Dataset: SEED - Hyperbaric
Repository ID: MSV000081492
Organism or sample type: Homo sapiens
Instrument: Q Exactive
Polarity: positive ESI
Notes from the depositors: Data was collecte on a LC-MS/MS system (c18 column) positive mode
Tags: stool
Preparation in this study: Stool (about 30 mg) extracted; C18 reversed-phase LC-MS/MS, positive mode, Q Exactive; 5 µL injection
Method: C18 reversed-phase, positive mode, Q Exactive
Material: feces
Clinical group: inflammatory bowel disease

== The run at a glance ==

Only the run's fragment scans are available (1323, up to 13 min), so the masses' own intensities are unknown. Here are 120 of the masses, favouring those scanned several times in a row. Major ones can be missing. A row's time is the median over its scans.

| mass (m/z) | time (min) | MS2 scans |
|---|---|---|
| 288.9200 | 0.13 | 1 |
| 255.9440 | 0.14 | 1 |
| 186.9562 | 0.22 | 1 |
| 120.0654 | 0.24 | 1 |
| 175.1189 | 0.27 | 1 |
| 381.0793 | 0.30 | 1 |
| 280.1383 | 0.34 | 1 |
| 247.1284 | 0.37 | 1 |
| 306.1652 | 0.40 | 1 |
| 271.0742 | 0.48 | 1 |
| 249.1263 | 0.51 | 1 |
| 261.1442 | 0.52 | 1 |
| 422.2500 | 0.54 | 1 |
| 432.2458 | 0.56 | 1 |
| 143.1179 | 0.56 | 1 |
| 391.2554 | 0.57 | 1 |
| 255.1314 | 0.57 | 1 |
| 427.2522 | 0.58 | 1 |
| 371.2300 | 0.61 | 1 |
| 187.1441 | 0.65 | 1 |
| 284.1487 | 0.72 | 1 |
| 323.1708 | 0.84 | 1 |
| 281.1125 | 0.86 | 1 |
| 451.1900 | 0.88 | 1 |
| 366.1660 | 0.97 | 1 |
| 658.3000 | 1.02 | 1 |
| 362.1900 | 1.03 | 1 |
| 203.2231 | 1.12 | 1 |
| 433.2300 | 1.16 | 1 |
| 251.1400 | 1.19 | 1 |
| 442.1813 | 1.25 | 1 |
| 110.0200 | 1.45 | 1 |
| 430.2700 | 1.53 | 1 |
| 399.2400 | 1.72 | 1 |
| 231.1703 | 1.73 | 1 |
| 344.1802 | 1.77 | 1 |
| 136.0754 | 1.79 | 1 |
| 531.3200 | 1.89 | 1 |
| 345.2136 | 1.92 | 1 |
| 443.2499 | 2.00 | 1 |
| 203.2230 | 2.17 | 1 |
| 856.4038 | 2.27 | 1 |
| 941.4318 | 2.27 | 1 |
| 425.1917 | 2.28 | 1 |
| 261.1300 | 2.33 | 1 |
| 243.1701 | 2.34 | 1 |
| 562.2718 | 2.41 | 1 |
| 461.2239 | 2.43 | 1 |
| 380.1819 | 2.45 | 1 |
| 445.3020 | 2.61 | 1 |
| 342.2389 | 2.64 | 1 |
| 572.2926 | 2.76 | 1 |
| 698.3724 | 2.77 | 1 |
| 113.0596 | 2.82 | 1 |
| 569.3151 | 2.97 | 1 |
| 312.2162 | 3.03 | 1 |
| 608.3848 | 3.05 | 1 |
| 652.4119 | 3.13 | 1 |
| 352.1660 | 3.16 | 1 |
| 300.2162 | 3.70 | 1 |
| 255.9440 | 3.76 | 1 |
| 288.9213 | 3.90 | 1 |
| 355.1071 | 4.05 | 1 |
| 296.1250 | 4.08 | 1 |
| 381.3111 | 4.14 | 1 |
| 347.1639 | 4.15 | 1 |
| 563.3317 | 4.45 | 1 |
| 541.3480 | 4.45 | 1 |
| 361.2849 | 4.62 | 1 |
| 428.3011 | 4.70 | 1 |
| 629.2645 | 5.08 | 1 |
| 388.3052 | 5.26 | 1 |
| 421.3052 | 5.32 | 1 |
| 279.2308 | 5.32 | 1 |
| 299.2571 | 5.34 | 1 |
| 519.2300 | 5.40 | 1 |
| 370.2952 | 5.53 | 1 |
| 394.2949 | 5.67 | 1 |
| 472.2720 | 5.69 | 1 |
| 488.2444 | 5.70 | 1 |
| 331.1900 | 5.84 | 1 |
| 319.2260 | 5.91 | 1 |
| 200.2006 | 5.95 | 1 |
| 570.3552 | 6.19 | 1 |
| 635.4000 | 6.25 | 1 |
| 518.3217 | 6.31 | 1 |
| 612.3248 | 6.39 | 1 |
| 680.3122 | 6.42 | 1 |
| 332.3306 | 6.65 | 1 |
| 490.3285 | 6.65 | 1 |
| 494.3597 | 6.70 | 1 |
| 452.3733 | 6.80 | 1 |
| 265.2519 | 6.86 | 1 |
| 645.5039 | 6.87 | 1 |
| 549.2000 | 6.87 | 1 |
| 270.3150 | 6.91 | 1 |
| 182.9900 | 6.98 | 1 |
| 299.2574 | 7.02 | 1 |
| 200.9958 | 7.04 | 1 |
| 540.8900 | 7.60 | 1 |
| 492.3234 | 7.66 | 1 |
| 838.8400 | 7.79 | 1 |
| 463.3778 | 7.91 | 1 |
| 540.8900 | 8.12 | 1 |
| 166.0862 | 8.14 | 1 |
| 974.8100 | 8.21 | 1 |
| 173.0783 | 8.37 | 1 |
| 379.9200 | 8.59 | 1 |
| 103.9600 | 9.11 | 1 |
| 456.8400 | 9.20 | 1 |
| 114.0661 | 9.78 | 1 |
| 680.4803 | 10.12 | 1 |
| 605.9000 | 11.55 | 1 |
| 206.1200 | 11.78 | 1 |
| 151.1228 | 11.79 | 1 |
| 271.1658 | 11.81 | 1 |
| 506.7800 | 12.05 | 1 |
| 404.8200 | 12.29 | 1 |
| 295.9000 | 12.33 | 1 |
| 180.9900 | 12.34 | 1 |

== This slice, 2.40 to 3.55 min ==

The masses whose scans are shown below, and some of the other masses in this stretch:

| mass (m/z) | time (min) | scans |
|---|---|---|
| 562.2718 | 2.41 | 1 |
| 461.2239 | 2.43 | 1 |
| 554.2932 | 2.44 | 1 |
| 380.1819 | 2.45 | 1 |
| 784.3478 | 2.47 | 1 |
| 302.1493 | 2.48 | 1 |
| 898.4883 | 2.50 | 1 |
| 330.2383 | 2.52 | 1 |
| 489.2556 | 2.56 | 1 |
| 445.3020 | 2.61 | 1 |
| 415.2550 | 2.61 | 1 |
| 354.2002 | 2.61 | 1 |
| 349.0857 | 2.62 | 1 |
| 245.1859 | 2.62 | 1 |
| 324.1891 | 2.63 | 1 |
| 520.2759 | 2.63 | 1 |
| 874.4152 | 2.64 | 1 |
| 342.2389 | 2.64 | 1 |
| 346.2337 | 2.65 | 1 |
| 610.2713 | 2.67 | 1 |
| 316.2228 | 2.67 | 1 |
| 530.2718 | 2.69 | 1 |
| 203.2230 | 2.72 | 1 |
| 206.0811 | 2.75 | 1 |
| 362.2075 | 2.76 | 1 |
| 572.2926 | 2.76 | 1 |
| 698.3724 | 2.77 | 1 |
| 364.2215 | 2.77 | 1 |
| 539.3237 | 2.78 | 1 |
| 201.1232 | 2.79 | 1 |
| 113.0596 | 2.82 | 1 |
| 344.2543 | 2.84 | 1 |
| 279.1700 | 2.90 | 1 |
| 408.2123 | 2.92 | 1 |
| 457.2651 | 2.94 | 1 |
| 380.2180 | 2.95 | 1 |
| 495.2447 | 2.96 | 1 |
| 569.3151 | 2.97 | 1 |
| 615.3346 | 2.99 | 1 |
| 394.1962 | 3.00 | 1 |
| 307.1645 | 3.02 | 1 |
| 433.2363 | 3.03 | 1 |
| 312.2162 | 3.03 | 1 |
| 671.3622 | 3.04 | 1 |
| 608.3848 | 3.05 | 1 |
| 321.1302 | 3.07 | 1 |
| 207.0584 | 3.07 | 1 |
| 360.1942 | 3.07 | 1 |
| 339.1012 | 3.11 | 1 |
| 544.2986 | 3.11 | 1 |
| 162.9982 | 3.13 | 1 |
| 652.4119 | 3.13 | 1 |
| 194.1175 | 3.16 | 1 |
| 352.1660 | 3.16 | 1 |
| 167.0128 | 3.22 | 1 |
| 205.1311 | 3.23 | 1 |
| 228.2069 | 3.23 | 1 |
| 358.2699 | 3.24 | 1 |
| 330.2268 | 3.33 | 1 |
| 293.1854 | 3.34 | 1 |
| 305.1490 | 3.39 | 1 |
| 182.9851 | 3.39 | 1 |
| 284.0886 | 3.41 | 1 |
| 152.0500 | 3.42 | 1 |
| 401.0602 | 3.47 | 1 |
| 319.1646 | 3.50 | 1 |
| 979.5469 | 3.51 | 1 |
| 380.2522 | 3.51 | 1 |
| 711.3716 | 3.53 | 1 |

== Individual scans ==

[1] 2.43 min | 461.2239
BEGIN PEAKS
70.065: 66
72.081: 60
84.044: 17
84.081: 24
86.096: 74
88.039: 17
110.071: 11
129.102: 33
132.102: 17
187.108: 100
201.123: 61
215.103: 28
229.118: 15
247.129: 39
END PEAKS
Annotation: C19H33N4O9+; most likely C19H32N4O9 as [M+H]+. No structure assigned. Confidence 0.99. Likely class: Polypeptides.
Fragment ions:
- m/z 70.065 C4H8N+
- m/z 72.081 C4H10N+
- m/z 84.044 C4H6NO+
- m/z 84.081 C5H10N+
- m/z 86.096 C5H12N+
- m/z 88.039 C3H6NO2+
- m/z 110.071 C5H8N3+
- m/z 129.102 C6H13N2O+
- m/z 132.102 C6H14NO2+
- m/z 187.108 C8H15N2O3+
- m/z 201.123 C9H17N2O3+
- m/z 215.103 C9H15N2O4+
- m/z 229.118 C10H17N2O4+
- m/z 247.129 C10H19N2O5+

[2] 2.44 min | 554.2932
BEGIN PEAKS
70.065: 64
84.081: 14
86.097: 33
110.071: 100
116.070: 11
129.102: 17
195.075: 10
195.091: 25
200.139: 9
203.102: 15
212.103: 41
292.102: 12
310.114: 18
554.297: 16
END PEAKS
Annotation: Small ions: 129.102 C6H13N2O+, 116.070 C5H10NO2+, 110.071 C5H8N3+, 86.097 C5H12N+, 84.081 C5H10N+, 70.065 C4H8N+. No formula scored well. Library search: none.

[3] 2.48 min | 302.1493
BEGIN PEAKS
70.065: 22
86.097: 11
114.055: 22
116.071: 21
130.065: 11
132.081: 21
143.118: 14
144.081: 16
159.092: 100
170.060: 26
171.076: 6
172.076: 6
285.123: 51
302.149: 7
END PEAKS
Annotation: Formula C16H19N3O3, ion [M+H]+. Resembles trp-pro (C(=O)(C(N)Cc1c[nH]c2ccccc12)N1CCCC1C(=O)O) but not peak for peak; possibly an isomer. Class: Organic acids and derivatives / Carboxylic acids and derivatives.
Fragment ions:
- m/z 132.081 C9H10N+
- m/z 144.081 C10H10N+
- m/z 159.092 C10H11N2+
- m/z 170.060 C11H8NO+
- m/z 285.123 C16H17N2O3+ loss of NH3
- m/z 302.149 C16H20N3O3+ precursor

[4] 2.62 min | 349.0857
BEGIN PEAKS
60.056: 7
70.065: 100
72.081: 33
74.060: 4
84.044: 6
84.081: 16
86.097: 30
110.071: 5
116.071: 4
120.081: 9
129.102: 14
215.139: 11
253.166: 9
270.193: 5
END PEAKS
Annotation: Small ions: 129.102 C6H13N2O+, 120.081 C8H10N+, 110.071 C5H8N3+, 86.097 C5H12N+, 84.081 C5H10N+, 84.044 C4H6NO+, 72.081 C4H10N+, 70.065 C4H8N+. No formula scored well. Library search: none.

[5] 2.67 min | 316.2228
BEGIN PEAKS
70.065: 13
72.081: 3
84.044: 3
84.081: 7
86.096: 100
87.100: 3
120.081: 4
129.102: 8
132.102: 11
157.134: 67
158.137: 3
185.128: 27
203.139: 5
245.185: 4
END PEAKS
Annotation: C15H30N3O4+; most likely C15H29N3O4 as [M+H]+. No structure assigned. Confidence 0.99.
Structure candidates for C15H29N3O4 [M+H]+, most likely first:
- Ala-Ile-Ile, CCC(C)C(NC(=O)C(NC(=O)C(C)N)C(C)CC)C(=O)O (8%)
- Ala-Ile-Leu, CCC(C)C(NC(=O)C(C)N)C(=O)NC(CC(C)C)C(=O)O (6%)
- Ala-Leu-Ile, CCC(C)C(NC(=O)C(CC(C)C)NC(=O)C(C)N)C(=O)O (5%)
- Ala-Leu-Leu, CC(C)CC(NC(=O)C(CC(C)C)NC(=O)C(C)N)C(=O)O (3%)
- something else (78%)
Fragment ions:
- m/z 70.065 C4H8N+
- m/z 84.081 C5H10N+
- m/z 86.096 C5H12N+
- m/z 120.081 C8H10N+
- m/z 129.102 C6H13N2O+
- m/z 132.102 C6H14NO2+
- m/z 157.134 C8H17N2O+
- m/z 185.128 C9H17N2O2+
- m/z 203.139 C9H19N2O3+

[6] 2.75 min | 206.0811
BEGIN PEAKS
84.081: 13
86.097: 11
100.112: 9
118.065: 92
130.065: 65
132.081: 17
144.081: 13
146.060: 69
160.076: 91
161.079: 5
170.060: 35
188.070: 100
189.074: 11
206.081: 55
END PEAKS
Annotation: [M+H]+, C11H11NO3, O=C(O)C(O)Cc1c[nH]c2ccccc12, Indolelactic acid [level 2]. Belongs to Organoheterocyclic compounds > Indoles and derivatives.
Fragment ions:
- m/z 118.065 C8H8N+ from *c1c[nH]c2ccccc12
- m/z 130.065 C9H8N+ indolylmethyl (quinolinium)
- m/z 132.081 C9H10N+ from *Cc1c[nH]c2ccccc12
- m/z 144.081 C10H10N+ loss of CH2O3
- m/z 146.060 C9H8NO+ loss of C2H4O2
- m/z 160.076 C10H10NO+ loss of CH2O2
- m/z 170.060 C11H8NO+ loss of 2 H2O
- m/z 188.070 C11H10NO2+ loss of H2O
- m/z 206.081 C11H12NO3+ precursor

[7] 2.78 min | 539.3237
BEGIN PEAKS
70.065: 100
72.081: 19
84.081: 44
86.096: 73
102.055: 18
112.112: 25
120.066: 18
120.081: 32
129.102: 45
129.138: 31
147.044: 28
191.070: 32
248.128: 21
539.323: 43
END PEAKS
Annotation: C30H43N4O5+; most likely C30H42N4O5 as [M+H]+. No structure assigned. A better scan would help confirm this. Confidence 0.82.
Structure candidates for C30H42N4O5 [M+H]+, most likely first:
- COc1ccc(C=CC(=O)N2CCCCNCCCNC(c3ccc(O)cc3)CC(=O)NCCC2)cc1OC (in silico) (11%)
- something else (89%)
Fragment ions:
- m/z 70.065 C4H8N+
- m/z 72.081 C4H10N+
- m/z 84.081 C5H10N+
- m/z 86.096 C5H12N+
- m/z 102.055 C4H8NO2+
- m/z 112.112 C7H14N+
- m/z 120.066 C4H10NO3+
- m/z 120.081 C8H10N+
- m/z 129.102 C6H13N2O+
- m/z 129.138 C7H17N2+
- m/z 147.044 C9H7O2+
- m/z 191.070 C11H11O3+
- m/z 248.128 C14H18NO3+
- m/z 539.323 C30H43N4O5+ precursor

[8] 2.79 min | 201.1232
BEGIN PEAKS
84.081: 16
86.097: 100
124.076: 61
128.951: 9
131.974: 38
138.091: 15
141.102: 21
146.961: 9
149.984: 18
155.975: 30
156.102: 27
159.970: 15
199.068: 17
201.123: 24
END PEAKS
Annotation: Best ion formula, uncertain: C9H17N2O3+. Confidence 0.80. Likely class: Carboxylic acids and derivatives.
Fragment ions:
- m/z 84.081 C5H10N+
- m/z 86.097 C5H12N+
- m/z 124.076 C7H10NO+ loss of C2H7NO2
- m/z 138.091 C8H12NO+ loss of CH5NO2
- m/z 141.102 C7H13N2O+ loss of C2H4O2
- m/z 156.102 C8H14NO2+ loss of CH3NO
- m/z 201.123 C9H17N2O3+ precursor

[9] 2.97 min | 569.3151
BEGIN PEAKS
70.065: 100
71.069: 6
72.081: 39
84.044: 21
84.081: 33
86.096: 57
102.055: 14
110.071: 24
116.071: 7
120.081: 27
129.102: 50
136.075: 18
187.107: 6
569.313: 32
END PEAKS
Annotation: Small ions: 129.102 C6H13N2O+, 120.081 C8H10N+, 116.071 C5H10NO2+, 110.071 C5H8N3+, 102.055 C4H8NO2+, 86.096 C5H12N+, 84.081 C5H10N+, 84.044 C4H6NO+, 72.081 C4H10N+, 70.065 C4H8N+. No formula scored well. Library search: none.

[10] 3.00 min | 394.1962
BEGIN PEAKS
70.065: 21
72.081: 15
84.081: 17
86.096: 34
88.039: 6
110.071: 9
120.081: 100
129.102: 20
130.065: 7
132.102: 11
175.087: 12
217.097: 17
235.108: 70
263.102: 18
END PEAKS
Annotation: C19H28N3O6+; most likely C19H27N3O6 as [M+H]+. No structure assigned. Confidence 0.98. Likely class: Polypeptides.
Structure candidates for C19H27N3O6 [M+H]+, most likely first:
- Asp-Phe-Ile, CCC(C)C(NC(=O)C(Cc1ccccc1)NC(=O)C(N)CC(=O)O)C(=O)O (17%)
- Asp-Ile-Phe, CCC(C)C(NC(=O)C(N)CC(=O)O)C(=O)NC(Cc1ccccc1)C(=O)O (4%)
- something else (79%)
Fragment ions:
- m/z 70.065 C4H8N+
- m/z 72.081 C4H10N+
- m/z 84.081 C5H10N+
- m/z 86.096 C5H12N+
- m/z 88.039 C3H6NO2+
- m/z 110.071 C5H8N3+
- m/z 120.081 C8H10N+
- m/z 129.102 C6H13N2O+
- m/z 130.065 C9H8N+
- m/z 132.102 C6H14NO2+
- m/z 175.087 C10H11N2O+
- m/z 217.097 C12H13N2O2+
- m/z 235.108 C12H15N2O3+
- m/z 263.102 C13H15N2O4+

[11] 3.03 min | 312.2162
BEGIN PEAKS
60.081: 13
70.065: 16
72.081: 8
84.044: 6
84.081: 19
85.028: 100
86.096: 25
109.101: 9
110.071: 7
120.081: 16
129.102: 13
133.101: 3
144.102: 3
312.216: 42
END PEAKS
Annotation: Level 3: CAR 10:2 | C17H29NO4 | [M+H]+.
Fragment ions:
- m/z 60.081 C3H10N+
- m/z 70.065 C4H8N+
- m/z 72.081 C4H10N+
- m/z 84.044 C4H6NO+
- m/z 84.081 C5H10N+
- m/z 85.028 C4H5O2+
- m/z 86.096 C5H12N+
- m/z 109.101 C8H13+
- m/z 120.081 C8H10N+
- m/z 312.216 C17H30NO4+ precursor

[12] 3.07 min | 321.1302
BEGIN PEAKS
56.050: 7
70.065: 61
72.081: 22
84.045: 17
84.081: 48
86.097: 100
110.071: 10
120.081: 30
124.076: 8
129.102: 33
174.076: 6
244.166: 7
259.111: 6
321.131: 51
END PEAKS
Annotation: Small ions: 129.102 C6H13N2O+, 124.076 C7H10NO+, 120.081 C8H10N+, 110.071 C5H8N3+, 86.097 C5H12N+, 84.081 C5H10N+, 84.045 C4H6NO+, 72.081 C4H10N+, 70.065 C4H8N+, 56.050 C3H6N+. Ranked ion formulas (unconfirmed): C13H17N6O4+, score 0.42; C13H25N2O3S2+, score 0.17. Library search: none.

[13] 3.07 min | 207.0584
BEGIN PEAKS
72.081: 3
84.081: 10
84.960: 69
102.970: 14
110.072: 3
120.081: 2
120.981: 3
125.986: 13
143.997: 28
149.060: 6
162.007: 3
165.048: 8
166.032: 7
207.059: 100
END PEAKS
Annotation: Reads as calcium adduct ion (CaC6H16N2OCl+). Confidence 0.67.

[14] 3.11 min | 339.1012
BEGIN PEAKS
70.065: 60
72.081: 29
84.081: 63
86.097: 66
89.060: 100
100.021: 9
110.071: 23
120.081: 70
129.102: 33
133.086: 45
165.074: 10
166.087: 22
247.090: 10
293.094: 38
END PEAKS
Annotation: C15H19N2O5S+; most likely C15H18N2O5S as [M+H]+. No structure assigned. Confidence 0.89. Likely class: Carboxylic acids and derivatives. A better scan would help confirm this.
Structure candidates for C15H18N2O5S [M+H]+, most likely first:
- CC1(C(=O)O)NC(C(=O)NC(Cc2ccccc2)C(=O)O)CS1 (in silico) (16%)
- CC1(C(=O)NC(Cc2ccccc2)C(=O)O)NC(C(=O)O)CS1 (in silico) (3%)
- something else (81%)
Fragment ions:
- m/z 70.065 C4H8N+
- m/z 72.081 C4H10N+
- m/z 84.081 C5H10N+
- m/z 86.097 C5H12N+
- m/z 89.060 C4H9O2+
- m/z 100.021 C4H6NS+
- m/z 120.081 C8H10N+
- m/z 129.102 C6H13N2O+
- m/z 133.086 C6H13O3+
- m/z 166.087 C9H12NO2+
- m/z 247.090 C13H15N2OS+ loss of C2H4O4
- m/z 293.094 C14H17N2O3S+ loss of CH2O2

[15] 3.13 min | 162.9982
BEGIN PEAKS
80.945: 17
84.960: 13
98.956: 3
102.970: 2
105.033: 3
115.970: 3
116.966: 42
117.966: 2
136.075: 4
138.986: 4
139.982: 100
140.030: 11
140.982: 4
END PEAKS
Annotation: Reads as inorganic or metal-containing ion. Confidence 0.80.

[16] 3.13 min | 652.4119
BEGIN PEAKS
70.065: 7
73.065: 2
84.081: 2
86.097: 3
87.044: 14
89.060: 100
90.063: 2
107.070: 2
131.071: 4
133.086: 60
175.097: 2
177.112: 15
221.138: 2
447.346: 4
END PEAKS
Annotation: Best ion formula, uncertain: C28H62NO15+. Confidence 0.90. Likely class: Organooxygen compounds.
Fragment ions:
- m/z 87.044 C4H7O2+
- m/z 89.060 C4H9O2+
- m/z 133.086 C6H13O3+
- m/z 177.112 C8H17O4+

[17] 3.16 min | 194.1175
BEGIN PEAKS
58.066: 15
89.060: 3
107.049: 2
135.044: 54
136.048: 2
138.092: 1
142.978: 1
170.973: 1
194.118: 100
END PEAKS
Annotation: Tentatively (4-carboxyphenyl)methyl-trimethylazanium, C[N+](C)(C)Cc1ccc(C(=O)O)cc1 (C11H16NO2, [M]+). Confidence 0.58.
Structure candidates for C11H16NO2 [M]+, most likely first:
- (4-carboxyphenyl)methyl-trimethylazanium, C[N+](C)(C)Cc1ccc(C(=O)O)cc1 (58%)
- (3-carboxyphenyl)methyl-trimethylazanium, C[N+](C)(C)Cc1cccc(C(=O)O)c1 (6%)
- something else (36%)
Fragment ions:
- m/z 58.066 C3H8N+
- m/z 135.044 C8H7O2+ loss of C3H9N
- m/z 194.118 C11H16NO2+ precursor

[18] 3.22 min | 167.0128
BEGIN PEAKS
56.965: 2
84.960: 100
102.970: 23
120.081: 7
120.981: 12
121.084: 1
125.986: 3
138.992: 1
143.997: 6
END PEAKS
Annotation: Reads as inorganic or metal-containing ion. Confidence 0.80.

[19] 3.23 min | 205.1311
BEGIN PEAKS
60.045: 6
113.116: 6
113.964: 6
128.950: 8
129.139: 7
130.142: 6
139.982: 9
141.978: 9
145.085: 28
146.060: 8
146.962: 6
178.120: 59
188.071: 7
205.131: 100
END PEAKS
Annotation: Composition C10H18N2NaO+; not identified further. This ion alone may not settle the call.

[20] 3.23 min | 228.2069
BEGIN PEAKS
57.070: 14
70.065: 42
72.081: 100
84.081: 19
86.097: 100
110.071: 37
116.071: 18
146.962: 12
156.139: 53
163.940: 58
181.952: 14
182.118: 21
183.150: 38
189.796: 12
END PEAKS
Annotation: Best ion formula, uncertain: C12H26N3O+. A better scan would help confirm this. Confidence 0.90.
Fragment ions:
- m/z 57.070 C4H9+
- m/z 70.065 C4H8N+
- m/z 72.081 C4H10N+
- m/z 84.081 C5H10N+
- m/z 86.097 C5H12N+
- m/z 110.071 C5H8N3+
- m/z 156.139 C9H18NO+ loss of C3H8N2
- m/z 183.150 C10H19N2O+ loss of C2H7N

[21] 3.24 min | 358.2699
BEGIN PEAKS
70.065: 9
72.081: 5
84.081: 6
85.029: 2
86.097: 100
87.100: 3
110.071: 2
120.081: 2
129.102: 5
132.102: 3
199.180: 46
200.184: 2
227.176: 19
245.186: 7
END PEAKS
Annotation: C18H36N3O4+; most likely C18H35N3O4 as [M+H]+. No structure assigned. Confidence 0.99.
Structure candidates for C18H35N3O4 [M+H]+, most likely first:
- Leu-leu-leu, CC(C)CC(N)C(=O)NC(CC(C)C)C(=O)NC(CC(C)C)C(=O)O (15%)
- Ile-Ile-Ile, CCC(C)C(N)C(=O)NC(C(=O)NC(C(=O)O)C(C)CC)C(C)CC (4%)
- something else (81%)
Fragment ions:
- m/z 70.065 C4H8N+
- m/z 72.081 C4H10N+
- m/z 84.081 C5H10N+
- m/z 86.097 C5H12N+
- m/z 129.102 C6H13N2O+
- m/z 199.180 C11H23N2O+
- m/z 227.176 C12H23N2O2+
- m/z 245.186 C12H25N2O3+

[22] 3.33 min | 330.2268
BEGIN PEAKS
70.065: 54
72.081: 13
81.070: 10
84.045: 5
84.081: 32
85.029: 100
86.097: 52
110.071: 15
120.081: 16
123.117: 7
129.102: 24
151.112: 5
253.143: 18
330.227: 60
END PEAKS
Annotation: Lipid: CAR 10:1;O (C17H31NO5, [M+H]+).
Fragment ions:
- m/z 70.065 C4H8N+
- m/z 72.081 C4H10N+
- m/z 81.070 C6H9+
- m/z 84.045 C4H6NO+
- m/z 84.081 C5H10N+
- m/z 85.029 C4H5O2+
- m/z 86.097 C5H12N+
- m/z 120.081 C8H10N+
- m/z 123.117 C9H15+
- m/z 151.112 C10H15O+
- m/z 253.143 C14H21O4+
- m/z 330.227 C17H32NO5+ precursor

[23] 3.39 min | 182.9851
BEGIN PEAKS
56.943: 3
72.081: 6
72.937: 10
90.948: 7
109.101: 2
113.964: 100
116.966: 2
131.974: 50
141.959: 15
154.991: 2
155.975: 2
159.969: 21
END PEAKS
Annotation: Reads as inorganic or metal-containing ion. Confidence 0.80.

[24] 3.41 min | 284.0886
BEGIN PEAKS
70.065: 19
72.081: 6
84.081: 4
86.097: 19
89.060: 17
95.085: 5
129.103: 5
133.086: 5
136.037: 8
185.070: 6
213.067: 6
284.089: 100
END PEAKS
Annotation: Best ion formula, uncertain: C14H15NNaO4+. This ion alone may not settle the call. Confidence 0.64.
Fragment ions:
- m/z 70.065 C4H8N+
- m/z 72.081 C4H10N+
- m/z 84.081 C5H10N+
- m/z 95.085 C7H11+
- m/z 136.037 C5H7NNaO2+
- m/z 284.089 C14H15NNaO4+ precursor

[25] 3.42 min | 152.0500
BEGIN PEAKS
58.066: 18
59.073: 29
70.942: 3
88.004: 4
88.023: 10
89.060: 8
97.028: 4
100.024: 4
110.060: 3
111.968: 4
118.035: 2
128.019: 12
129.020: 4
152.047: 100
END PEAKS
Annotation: Small ions: 89.060 C4H9O2+, 58.066 C3H8N+. No formula scored well. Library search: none.

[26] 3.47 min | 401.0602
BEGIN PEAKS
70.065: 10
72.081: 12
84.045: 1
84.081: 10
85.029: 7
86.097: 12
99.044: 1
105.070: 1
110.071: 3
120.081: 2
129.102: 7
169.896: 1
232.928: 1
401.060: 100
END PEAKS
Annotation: Small ions: 129.102 C6H13N2O+, 120.081 C8H10N+, 110.071 C5H8N3+, 105.070 C8H9+, 99.044 C5H7O2+, 86.097 C5H12N+, 85.029 C4H5O2+, 84.081 C5H10N+, 84.045 C4H6NO+, 72.081 C4H10N+, 70.065 C4H8N+. No formula scored well. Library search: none.

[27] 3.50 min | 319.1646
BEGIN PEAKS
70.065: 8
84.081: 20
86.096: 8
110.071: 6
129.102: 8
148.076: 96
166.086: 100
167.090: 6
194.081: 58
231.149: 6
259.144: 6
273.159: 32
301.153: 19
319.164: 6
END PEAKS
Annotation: C17H23N2O4+; most likely C17H22N2O4 as [M+H]+. No structure assigned. Confidence 0.94.
Fragment ions:
- m/z 70.065 C4H8N+
- m/z 84.081 C5H10N+
- m/z 86.096 C5H12N+
- m/z 129.102 C6H13N2O+
- m/z 148.076 C9H10NO+
- m/z 166.086 C9H12NO2+
- m/z 194.081 C10H12NO3+
- m/z 231.149 C14H19N2O+ loss of C3H4O3
- m/z 259.144 C15H19N2O2+ loss of C2H4O2
- m/z 273.159 C16H21N2O2+ loss of CH2O2
- m/z 319.164 C17H23N2O4+ precursor

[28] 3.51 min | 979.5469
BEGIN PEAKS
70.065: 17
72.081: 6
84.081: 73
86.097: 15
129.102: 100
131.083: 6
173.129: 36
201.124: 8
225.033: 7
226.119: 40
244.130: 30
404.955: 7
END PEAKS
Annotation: Small ions: 173.129 C8H17N2O2+, 129.102 C6H13N2O+, 86.097 C5H12N+, 84.081 C5H10N+, 72.081 C4H10N+, 70.065 C4H8N+. No formula scored well. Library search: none.

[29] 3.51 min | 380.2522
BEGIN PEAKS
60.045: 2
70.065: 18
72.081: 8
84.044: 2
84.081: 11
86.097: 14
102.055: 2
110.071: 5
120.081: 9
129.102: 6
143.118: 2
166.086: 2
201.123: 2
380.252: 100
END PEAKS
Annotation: C18H35N3NaO4+; most likely C18H35N3O4 as [M+Na]+. No structure assigned. This ion alone may not settle the call. Confidence 0.77.
Fragment ions:
- m/z 60.045 C2H6NO+
- m/z 70.065 C4H8N+
- m/z 72.081 C4H10N+
- m/z 84.044 C4H6NO+
- m/z 84.081 C5H10N+
- m/z 86.097 C5H12N+
- m/z 102.055 C4H8NO2+
- m/z 110.071 C5H8N3+
- m/z 120.081 C8H10N+
- m/z 129.102 C6H13N2O+
- m/z 143.118 C7H15N2O+
- m/z 166.086 C9H12NO2+
- m/z 201.123 C9H17N2O3+
- m/z 380.252 C18H35N3NaO4+ precursor

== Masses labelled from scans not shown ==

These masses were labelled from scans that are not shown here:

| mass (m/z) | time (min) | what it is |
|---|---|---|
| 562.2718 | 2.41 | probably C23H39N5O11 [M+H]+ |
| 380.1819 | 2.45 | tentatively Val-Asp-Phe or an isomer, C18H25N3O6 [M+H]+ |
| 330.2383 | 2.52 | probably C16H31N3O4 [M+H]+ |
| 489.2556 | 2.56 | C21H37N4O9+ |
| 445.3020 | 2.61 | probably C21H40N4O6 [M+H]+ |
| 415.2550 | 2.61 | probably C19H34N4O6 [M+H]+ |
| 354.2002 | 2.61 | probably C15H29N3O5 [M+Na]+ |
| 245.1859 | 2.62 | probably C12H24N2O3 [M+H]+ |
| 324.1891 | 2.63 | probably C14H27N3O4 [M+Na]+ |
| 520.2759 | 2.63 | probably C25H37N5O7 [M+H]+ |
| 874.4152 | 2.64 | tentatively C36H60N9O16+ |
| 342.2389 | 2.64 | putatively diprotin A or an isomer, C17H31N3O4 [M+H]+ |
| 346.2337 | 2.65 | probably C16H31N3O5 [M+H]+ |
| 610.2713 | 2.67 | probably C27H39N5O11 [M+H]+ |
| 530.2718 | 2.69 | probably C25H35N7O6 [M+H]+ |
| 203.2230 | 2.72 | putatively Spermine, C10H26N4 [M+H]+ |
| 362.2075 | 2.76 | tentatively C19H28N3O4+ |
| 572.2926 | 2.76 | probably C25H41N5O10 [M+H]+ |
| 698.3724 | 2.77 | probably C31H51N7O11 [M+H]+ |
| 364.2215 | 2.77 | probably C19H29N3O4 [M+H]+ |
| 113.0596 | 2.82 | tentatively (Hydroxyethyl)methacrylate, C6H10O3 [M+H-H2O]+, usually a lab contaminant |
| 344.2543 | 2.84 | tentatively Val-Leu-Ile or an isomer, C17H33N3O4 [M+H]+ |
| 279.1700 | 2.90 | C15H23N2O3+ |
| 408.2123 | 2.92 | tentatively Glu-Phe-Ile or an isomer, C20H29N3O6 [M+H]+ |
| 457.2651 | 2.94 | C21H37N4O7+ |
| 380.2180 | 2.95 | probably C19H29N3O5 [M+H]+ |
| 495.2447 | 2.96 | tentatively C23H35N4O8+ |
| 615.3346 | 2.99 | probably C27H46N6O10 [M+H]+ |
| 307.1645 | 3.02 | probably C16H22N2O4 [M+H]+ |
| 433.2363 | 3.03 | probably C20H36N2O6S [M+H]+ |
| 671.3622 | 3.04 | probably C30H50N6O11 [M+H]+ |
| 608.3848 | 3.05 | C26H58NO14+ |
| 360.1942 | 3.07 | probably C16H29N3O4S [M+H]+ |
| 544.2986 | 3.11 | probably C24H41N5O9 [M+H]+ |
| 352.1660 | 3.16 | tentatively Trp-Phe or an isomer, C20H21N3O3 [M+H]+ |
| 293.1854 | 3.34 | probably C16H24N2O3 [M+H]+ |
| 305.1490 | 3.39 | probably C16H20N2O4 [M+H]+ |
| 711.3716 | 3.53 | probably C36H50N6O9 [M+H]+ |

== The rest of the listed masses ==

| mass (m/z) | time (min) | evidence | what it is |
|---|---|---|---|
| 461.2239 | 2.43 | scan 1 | probably C19H32N4O9 [M+H]+ |
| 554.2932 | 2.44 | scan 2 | unknown |
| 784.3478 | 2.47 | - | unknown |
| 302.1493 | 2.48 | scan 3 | tentatively trp-pro or an isomer, C16H19N3O3 [M+H]+ |
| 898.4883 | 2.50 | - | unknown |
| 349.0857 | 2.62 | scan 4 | unknown |
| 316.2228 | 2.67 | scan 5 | probably C15H29N3O4 [M+H]+ |
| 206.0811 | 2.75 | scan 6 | putatively Indolelactic acid, C11H11NO3 [M+H]+ |
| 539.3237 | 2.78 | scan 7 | probably C30H42N4O5 [M+H]+ |
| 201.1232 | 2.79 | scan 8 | tentatively C9H17N2O3+ |
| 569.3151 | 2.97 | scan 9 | unknown |
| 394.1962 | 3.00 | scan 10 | probably C19H27N3O6 [M+H]+ |
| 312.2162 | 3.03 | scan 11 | CAR 10:2, C17H29NO4 [M+H]+ |
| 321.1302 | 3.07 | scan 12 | unknown |
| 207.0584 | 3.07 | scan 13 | probably a calcium adduct ion |
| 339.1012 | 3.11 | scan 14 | probably C15H18N2O5S [M+H]+ |
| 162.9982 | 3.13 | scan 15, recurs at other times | probably an inorganic or metal-containing ion (perhaps background, or a peak's tail) |
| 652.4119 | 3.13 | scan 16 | tentatively C28H62NO15+ |
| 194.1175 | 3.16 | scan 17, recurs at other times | tentatively (4-carboxyphenyl)methyl-trimethylazanium, C11H16NO2 [M]+, usually a lab contaminant (perhaps background, or a peak's tail) |
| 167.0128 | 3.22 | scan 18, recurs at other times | probably an inorganic or metal-containing ion (perhaps background, or a peak's tail) |
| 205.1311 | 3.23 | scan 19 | probably C10H18N2NaO+ |
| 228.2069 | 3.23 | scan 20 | tentatively C12H26N3O+ |
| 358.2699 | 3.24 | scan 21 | probably C18H35N3O4 [M+H]+ |
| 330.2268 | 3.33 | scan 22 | CAR 10:1;O, C17H31NO5 [M+H]+ |
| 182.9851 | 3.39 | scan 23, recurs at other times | probably an inorganic or metal-containing ion (perhaps background, or a peak's tail) |
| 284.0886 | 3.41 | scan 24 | tentatively C14H15NNaO4+ |
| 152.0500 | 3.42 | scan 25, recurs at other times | unknown (perhaps background, or a peak's tail) |
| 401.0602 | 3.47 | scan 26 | unknown |
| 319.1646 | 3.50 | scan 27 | probably C17H22N2O4 [M+H]+ |
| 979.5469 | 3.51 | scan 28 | unknown |
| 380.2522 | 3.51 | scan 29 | probably C18H35N3O4 [M+Na]+ |